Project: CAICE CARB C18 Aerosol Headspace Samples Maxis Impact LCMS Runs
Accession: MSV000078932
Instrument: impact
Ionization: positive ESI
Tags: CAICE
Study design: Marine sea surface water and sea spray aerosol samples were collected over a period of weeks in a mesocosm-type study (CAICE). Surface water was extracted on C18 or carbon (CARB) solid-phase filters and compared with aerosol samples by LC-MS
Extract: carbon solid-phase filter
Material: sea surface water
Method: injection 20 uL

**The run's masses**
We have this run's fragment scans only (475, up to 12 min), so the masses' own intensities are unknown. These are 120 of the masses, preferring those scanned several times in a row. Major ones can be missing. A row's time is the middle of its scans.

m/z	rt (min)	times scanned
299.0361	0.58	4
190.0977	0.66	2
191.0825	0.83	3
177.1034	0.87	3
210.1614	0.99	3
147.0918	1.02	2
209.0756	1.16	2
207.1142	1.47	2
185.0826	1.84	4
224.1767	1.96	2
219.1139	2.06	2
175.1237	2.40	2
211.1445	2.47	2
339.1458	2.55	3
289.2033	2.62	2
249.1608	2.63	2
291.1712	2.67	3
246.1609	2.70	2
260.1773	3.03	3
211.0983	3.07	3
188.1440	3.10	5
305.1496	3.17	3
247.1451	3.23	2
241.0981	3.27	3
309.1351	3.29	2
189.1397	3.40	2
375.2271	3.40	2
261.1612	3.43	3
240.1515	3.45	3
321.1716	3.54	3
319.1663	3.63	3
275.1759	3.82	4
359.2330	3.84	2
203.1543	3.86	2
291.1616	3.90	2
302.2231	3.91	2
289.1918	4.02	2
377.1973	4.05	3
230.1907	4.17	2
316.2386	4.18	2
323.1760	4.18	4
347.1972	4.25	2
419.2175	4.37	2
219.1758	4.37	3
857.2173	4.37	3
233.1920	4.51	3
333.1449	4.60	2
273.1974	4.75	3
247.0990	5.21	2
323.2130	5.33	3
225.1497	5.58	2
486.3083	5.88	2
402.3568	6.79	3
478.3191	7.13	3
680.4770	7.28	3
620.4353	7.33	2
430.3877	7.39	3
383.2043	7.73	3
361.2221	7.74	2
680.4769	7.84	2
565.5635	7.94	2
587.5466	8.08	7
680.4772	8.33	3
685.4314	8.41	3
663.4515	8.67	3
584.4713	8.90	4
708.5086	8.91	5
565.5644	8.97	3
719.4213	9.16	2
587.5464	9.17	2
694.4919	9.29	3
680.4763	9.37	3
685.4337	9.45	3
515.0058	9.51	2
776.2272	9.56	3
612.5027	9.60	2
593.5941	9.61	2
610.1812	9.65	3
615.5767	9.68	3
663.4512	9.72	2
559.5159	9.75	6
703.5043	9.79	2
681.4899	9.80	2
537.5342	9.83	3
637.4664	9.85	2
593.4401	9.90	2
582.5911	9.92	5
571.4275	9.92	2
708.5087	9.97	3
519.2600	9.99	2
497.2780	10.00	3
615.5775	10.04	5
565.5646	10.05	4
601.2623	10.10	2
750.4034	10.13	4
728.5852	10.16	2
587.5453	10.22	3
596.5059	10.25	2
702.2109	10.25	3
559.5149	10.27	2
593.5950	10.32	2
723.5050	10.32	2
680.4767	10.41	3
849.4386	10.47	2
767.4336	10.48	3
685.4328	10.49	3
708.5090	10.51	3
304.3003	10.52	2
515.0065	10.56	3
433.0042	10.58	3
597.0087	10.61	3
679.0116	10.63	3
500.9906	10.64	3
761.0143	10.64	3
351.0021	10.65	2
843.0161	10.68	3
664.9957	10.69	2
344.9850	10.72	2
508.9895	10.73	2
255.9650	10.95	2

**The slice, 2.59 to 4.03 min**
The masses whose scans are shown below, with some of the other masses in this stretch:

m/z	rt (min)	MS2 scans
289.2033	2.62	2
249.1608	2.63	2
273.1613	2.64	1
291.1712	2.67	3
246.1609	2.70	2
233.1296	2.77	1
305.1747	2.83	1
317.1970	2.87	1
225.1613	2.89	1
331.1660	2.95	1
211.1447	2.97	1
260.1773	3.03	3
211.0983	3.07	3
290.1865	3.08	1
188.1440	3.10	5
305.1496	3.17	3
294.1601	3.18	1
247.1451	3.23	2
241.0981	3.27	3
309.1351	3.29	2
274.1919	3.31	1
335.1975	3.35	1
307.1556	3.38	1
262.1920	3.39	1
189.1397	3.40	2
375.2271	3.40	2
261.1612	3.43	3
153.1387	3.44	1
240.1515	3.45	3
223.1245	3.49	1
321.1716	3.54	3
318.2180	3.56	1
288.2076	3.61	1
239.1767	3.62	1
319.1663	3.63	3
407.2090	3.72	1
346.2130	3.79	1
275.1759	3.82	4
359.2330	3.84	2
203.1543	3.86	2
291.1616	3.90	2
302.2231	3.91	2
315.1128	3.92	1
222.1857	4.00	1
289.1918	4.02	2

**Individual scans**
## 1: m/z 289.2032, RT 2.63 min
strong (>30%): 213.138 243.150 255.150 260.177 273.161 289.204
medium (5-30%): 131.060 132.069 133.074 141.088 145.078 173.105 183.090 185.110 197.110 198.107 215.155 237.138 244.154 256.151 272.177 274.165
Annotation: Formula candidates: C16H25N4O+ 0.15.

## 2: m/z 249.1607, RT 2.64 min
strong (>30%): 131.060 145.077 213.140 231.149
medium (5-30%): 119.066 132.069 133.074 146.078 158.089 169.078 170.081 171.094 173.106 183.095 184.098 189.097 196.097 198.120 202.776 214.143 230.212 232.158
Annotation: Ion formula probably C14H21N2O2+. This ion alone may not settle the call.
Annotated peaks:
- 231.149 = C14H19N2O+ loss of H2O
- 213.140 = C14H17N2+ loss of 2 H2O
- 173.106 = C11H13N2+ loss of C3H8O2
- 169.078 = C11H9N2+
- 145.077 = C9H9N2+
- 133.074 = C8H9N2+
- 131.060 = C8H7N2+

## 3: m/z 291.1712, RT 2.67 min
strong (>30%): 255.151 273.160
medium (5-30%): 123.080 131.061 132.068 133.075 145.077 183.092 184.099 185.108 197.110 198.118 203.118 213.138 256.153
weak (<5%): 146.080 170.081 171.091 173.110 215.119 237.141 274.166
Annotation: C16H23N2O3+; most likely C16H22N2O3 as [M+H]+. No structure assigned.
Annotated peaks:
- 273.160 = C16H21N2O2+ loss of H2O
- 255.151 = C16H19N2O+ loss of 2 H2O
- 213.138 = C14H17N2+ loss of C2H6O3
- 203.118 = C12H15N2O+ loss of C4H8O2
- 197.110 = C13H13N2+
- 185.108 = C12H13N2+
- 145.077 = C9H9N2+
- 133.075 = C8H9N2+
- 131.061 = C8H7N2+
- 123.080 = C8H11O+

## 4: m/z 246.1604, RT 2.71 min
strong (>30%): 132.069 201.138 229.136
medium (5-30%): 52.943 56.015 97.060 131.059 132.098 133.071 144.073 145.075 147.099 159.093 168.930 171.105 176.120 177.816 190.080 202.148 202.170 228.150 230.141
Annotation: Ion C14H20N3O+; neutral C14H19N3O, RDBE 7; structure open.
Annotated peaks:
- 229.136 = C14H17N2O+ loss of NH3
- 228.150 = C14H18N3+ loss of H2O
- 201.138 = C13H17N2+ loss of CH3NO
- 159.093 = C10H11N2+ loss of C4H9NO
- 145.075 = C9H9N2+
- 131.059 = C8H7N2+
- 56.015 = C2H2NO+

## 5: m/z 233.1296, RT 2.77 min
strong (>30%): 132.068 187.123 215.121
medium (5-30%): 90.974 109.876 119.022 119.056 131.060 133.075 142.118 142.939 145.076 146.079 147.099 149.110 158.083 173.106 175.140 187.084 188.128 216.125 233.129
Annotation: Ion formula probably C13H17N2O2+. This scan alone may not settle the call.
Annotated peaks:
- 233.129 = precursor
- 187.123 = C12H15N2+ loss of CH2O2
- 173.106 = C11H13N2+ loss of C2H4O2
- 145.076 = C9H9N2+ loss of C4H8O2
- 133.075 = C8H9N2+
- 131.060 = C8H7N2+

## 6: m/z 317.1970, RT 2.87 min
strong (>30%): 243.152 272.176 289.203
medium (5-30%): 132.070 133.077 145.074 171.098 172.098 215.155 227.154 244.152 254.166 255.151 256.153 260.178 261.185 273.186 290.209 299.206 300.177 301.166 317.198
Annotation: Losses from the precursor: CO to 289.203, CH3NO to 272.176.

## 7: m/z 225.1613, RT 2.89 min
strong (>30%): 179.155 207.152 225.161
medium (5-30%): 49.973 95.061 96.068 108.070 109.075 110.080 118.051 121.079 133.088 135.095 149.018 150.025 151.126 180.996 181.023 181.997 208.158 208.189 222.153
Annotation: Ion formula C12H21N2O2+; adduct and structure open. This scan alone may not settle the call.

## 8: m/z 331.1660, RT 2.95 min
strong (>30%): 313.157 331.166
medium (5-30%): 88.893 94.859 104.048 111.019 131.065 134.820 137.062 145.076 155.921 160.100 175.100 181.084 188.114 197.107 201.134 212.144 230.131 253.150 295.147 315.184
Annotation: Losses from the precursor: H2O to 313.157, 2 H2O to 295.147.

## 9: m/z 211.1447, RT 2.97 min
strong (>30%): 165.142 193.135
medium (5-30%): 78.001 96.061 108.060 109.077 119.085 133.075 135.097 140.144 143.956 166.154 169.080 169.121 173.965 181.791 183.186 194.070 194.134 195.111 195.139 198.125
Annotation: Losses from the precursor: H2O to 193.135, CH2O2 to 165.142. Small ions: 140.144 C9H18N+, 109.077 C6H9N2+.

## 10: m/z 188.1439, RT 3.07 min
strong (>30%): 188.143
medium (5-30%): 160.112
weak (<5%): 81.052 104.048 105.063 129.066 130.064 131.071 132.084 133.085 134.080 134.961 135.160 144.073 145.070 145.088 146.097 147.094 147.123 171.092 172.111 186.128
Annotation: Ion formula probably C13H18N+.
Annotated peaks:
- 188.143 = precursor
- 172.111 = C12H14N+ loss of CH4
- 160.112 = C11H14N+ loss of C2H4
- 146.097 = C10H12N+ loss of C3H6
- 130.064 = C9H8N+ loss of C4H10
- 104.048 = C7H6N+ loss of C6H12
Structure candidates for C13H17N [M+H]+, most likely first:
- 2-butan-2-yl-1,2-dihydroquinoline, CCC(C)C1C=Cc2ccccc2N1 (9%)
- 1,2,3,4,5,6,7,8-octahydroacridine, c1c2c(nc3c1CCCC3)CCCC2 (8%)
- 7-methyl-1-azatricyclo[7.3.1.05,13]trideca-5,7,9(13)-triene, Cc1cc2c3c(c1)CCCN3CCC2 (6%)
- other (77%)

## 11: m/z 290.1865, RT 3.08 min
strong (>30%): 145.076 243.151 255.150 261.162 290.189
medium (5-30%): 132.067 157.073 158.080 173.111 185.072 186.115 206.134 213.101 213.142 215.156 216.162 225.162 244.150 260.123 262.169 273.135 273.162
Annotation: Formula candidates: C14H29NO3P+ 0.64; C16H24N3O2+ 0.30. The first would be C14H28NO3P as [M+H]+. Under C14H29NO3P+: assigned ions: 273.162 C14H26O3P+, 261.162 C13H26O3P+, 225.162 C10H26O3P+. Losses from the precursor: NH3 to 273.162, H2O + NH3 to 255.150, C2H5NO2 to 215.156.

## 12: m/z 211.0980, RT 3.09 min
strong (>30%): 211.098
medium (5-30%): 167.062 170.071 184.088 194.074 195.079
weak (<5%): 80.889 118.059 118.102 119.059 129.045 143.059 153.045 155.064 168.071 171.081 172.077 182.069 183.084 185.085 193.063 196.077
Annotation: Ion formula C12H11N4+; adduct and structure open.
Annotated peaks:
- 211.098 = precursor
- 194.074 = C12H8N3+ loss of NH3
- 184.088 = C11H10N3+ loss of HCN
- 170.071 = C10H8N3+ loss of C2H3N
- 167.062 = C11H7N2+ loss of CH4N2
- 143.059 = C9H7N2+ loss of C3H4N2
- 129.045 = C8H5N2+ loss of C4H6N2
- 119.059 = C7H7N2+ loss of C5H4N2

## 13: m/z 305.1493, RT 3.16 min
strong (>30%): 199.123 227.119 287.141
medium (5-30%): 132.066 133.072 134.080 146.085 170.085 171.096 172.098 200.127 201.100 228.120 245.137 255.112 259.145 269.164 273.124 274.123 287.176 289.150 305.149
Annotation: C16H21N2O4+; most likely C16H20N2O4 as [M+H]+. No structure assigned.
Annotated peaks:
- 305.149 = precursor
- 287.141 = C16H19N2O3+ loss of H2O
- 273.124 = C15H17N2O3+ loss of CH4O
- 259.145 = C15H19N2O2+ loss of CH2O2
- 255.112 = C15H15N2O2+
- 227.119 = C14H15N2O+ loss of C2H6O3
- 199.123 = C13H15N2+
- 172.098 = C8H14NO3+
- 134.080 = C5H12NO3+
- 132.066 = C5H10NO3+

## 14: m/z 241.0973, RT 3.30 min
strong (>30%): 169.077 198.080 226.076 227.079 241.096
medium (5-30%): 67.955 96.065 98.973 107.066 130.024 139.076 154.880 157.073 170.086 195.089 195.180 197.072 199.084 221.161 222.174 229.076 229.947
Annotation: C14H13N2O2+; most likely C14H12N2O2 as [M+H]+. No structure assigned. This scan alone may not settle the call.
Annotated peaks:
- 241.096 = precursor
- 197.072 = C12H9N2O+ loss of C2H4O
- 169.077 = C11H9N2+ loss of C3H4O2

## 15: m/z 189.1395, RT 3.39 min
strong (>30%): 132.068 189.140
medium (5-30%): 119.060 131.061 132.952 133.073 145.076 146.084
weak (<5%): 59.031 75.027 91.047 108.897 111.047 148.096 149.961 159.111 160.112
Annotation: C12H17N2+; most likely C12H16N2 as [M+H]+. No structure assigned.
Annotated peaks:
- 189.140 = precursor
- 145.076 = C9H9N2+ loss of C3H8
- 131.061 = C8H7N2+ loss of C4H10
- 119.060 = C7H7N2+ loss of C5H10
Structure candidates for C12H16N2 [M+H]+, most likely first:
- 2-pentyl-1H-benzimidazole, CCCCCc1nc2ccccc2[nH]1 (30%)
- 2-(3-methylbutyl)-1H-benzimidazole, CC(C)CCc1nc2ccccc2[nH]1 (6%)
- other (64%)

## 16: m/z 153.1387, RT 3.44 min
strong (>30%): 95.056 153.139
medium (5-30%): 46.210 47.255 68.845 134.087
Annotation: Ion formula probably C9H17N2+. This scan alone may not settle the call.

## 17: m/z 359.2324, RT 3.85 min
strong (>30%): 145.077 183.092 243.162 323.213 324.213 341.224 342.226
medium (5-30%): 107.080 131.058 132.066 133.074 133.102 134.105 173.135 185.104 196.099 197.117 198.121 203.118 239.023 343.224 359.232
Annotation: Formula candidates: C21H31N2O3+ 0.60. The first would be C21H30N2O3 as [M+H]+. Under C21H31N2O3+: peaks explained: 341.224 C21H29N2O2+, 323.213 C21H27N2O+, 203.118 C12H15N2O+, 197.117 C11H17O3+, 196.099 C10H14NO3+, 183.092 C12H11N2+, 145.077 C9H9N2+, 133.102 C10H13+, 133.074 C8H9N2+, 132.066 C5H10NO3+, 107.080 C3H11N2O2+. Losses from the precursor: H2O to 341.224, 2 H2O to 323.213.

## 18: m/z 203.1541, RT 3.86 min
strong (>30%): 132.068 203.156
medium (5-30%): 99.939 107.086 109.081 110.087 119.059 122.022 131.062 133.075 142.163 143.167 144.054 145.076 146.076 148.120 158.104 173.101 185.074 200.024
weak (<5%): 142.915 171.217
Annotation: C13H19N2+; most likely C13H18N2 as [M+H]+. No structure assigned.

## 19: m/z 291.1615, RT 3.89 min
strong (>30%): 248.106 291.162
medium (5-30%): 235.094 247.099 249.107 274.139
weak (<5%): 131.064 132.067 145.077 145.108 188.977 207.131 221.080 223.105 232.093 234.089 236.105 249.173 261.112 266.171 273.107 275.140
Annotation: C18H19N4+; most likely C18H18N4 as [M+H]+. No structure assigned.
Annotated peaks:
- 291.162 = precursor
- 261.112 = C16H13N4+ loss of C2H6
- 247.099 = C15H11N4+ loss of C3H8
- 221.080 = C13H9N4+ loss of C5H10
- 145.077 = C9H9N2+
Structure candidates for C18H18N4 [M+H]+, most likely first:
- spiro[1,3-dihydroimidazo[4,5-b]phenazine-2,1'-cyclohexane], c1ccc2nc3cc4c(cc3nc2c1)NC1(CCCCC1)N4 (22%)
- other (78%)

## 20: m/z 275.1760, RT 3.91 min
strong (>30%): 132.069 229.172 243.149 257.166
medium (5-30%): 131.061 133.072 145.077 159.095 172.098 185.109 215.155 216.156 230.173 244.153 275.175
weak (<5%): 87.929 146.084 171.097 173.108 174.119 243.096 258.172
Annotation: C16H23N2O2+; most likely C16H22N2O2 as [M+H]+. No structure assigned.
Annotated peaks:
- 275.175 = precursor
- 257.166 = C16H21N2O+ loss of H2O
- 243.149 = C15H19N2O+ loss of CH4O
- 229.172 = C15H21N2+ loss of CH2O2
- 215.155 = C14H19N2+ loss of C2H4O2
- 185.109 = C12H13N2+ loss of C4H10O2
- 173.108 = C11H13N2+
- 145.077 = C9H9N2+
- 131.061 = C8H7N2+

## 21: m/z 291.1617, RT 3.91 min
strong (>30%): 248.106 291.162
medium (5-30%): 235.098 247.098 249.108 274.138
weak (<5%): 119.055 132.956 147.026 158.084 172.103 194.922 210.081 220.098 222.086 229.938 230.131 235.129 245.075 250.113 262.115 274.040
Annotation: C18H19N4+; most likely C18H18N4 as [M+H]+. No structure assigned. This scan alone may not settle the call.
Annotated peaks:
- 291.162 = precursor
- 247.098 = C15H11N4+ loss of C3H8
- 235.098 = C14H11N4+ loss of C4H8
Structure candidates for C18H18N4 [M+H]+, most likely first:
- spiro[1,3-dihydroimidazo[4,5-b]phenazine-2,1'-cyclohexane], c1ccc2nc3cc4c(cc3nc2c1)NC1(CCCCC1)N4 (19%)
- other (81%)

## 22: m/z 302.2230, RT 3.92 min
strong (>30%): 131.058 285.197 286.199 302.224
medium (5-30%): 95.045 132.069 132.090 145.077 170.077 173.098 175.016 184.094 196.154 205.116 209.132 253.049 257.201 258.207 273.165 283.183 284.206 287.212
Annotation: C18H28N3O+; most likely C18H27N3O as [M+H]+. No structure assigned. This scan alone may not settle the call.
Annotated peaks:
- 302.224 = precursor
- 285.197 = C18H25N2O+ loss of NH3
- 257.201 = C17H25N2+ loss of CH3NO
- 209.132 = C16H17+
- 145.077 = C9H9N2+
Structure candidates for C18H27N3O [M+H]+, most likely first:
- NC(=O)CCCCCCCCCCc1nc2ccccc2[nH]1 (in silico) (17%)
- other (83%)

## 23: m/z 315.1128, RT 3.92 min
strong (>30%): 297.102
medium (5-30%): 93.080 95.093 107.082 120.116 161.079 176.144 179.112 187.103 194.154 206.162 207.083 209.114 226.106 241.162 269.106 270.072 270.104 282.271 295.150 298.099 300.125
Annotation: Losses from the precursor: H2O to 297.102, CH2O2 to 269.106.

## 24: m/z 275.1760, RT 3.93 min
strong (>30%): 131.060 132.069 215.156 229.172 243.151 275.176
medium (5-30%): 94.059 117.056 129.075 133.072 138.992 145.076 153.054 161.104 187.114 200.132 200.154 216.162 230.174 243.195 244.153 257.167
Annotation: C16H23N2O2+; most likely C16H22N2O2 as [M+H]+. No structure assigned.
Annotated peaks:
- 275.176 = precursor
- 257.167 = C16H21N2O+ loss of H2O
- 243.151 = C15H19N2O+ loss of CH4O
- 229.172 = C15H21N2+ loss of CH2O2
- 215.156 = C14H19N2+ loss of C2H4O2
- 187.114 = C13H15O+ loss of C3H8N2O
- 145.076 = C9H9N2+
- 131.060 = C8H7N2+

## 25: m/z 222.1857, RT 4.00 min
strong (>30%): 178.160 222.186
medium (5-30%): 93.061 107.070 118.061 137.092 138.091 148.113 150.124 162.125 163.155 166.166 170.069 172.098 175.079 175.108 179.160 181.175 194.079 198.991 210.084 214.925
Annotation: Ion formula probably C14H24NO+. This scan alone may not settle the call.
Annotated peaks:
- 222.186 = precursor
- 178.160 = C12H20N+ loss of C2H4O
- 148.113 = C10H14N+ loss of C4H10O
- 138.091 = C8H12NO+ loss of C6H12
Structure candidates for C14H23NO [M+H]+, most likely first:
- 9-pyridin-3-ylnonan-1-ol, OCCCCCCCCCc1cccnc1 (25%)
- other (75%)

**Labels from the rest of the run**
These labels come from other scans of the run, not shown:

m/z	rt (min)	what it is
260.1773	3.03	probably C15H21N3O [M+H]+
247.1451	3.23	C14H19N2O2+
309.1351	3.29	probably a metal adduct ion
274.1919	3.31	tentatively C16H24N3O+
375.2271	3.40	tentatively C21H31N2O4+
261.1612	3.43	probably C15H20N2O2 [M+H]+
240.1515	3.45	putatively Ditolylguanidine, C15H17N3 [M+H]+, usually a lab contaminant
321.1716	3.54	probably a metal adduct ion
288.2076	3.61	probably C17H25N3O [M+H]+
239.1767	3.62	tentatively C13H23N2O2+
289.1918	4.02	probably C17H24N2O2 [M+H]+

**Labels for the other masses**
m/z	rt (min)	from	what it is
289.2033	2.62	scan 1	no label
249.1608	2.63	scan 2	tentatively C14H21N2O2+
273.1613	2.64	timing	probably [M+H-H2O]+ of the molecule that gives 291.1712 (C16H22N2O3)
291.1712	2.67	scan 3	probably C16H22N2O3 [M+H]+
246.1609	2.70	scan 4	C14H20N3O+
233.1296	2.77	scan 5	tentatively C13H17N2O2+
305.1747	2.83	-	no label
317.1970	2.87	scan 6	no label
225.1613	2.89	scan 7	probably C12H21N2O2+
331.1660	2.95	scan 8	no label
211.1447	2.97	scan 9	no label
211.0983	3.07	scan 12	C12H11N4+
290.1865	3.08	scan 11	no label
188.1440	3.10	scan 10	tentatively C13H18N+
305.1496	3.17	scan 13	probably C16H20N2O4 [M+H]+
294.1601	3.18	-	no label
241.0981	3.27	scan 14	probably C14H12N2O2 [M+H]+
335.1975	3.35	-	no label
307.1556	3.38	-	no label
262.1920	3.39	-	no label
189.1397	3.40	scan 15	probably C12H16N2 [M+H]+
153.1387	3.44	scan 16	tentatively C9H17N2+
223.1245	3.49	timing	probably [M+H-NH3]+ of the molecule that gives 240.1515 (putatively Ditolylguanidine), usually a lab contaminant
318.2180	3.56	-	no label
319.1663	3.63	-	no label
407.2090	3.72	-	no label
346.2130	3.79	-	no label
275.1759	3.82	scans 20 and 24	probably C16H22N2O2 [M+H]+
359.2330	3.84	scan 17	no label
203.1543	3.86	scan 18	probably C13H18N2 [M+H]+
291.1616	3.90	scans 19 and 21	probably C18H18N4 [M+H]+
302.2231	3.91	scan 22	probably C18H27N3O [M+H]+
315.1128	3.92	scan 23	no label
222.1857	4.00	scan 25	tentatively C14H24NO+

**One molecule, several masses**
- At 2.67 min, 2 masses probably come from one molecule, C16H22N2O3: 291.1712 [M+H]+ and 273.1613 [M+H-H2O]+.
- At 3.45 min, 2 masses probably come from one molecule, putatively Ditolylguanidine (C15H17N3), usually a lab contaminant: 240.1515 [M+H]+ and 223.1245 [M+H-NH3]+.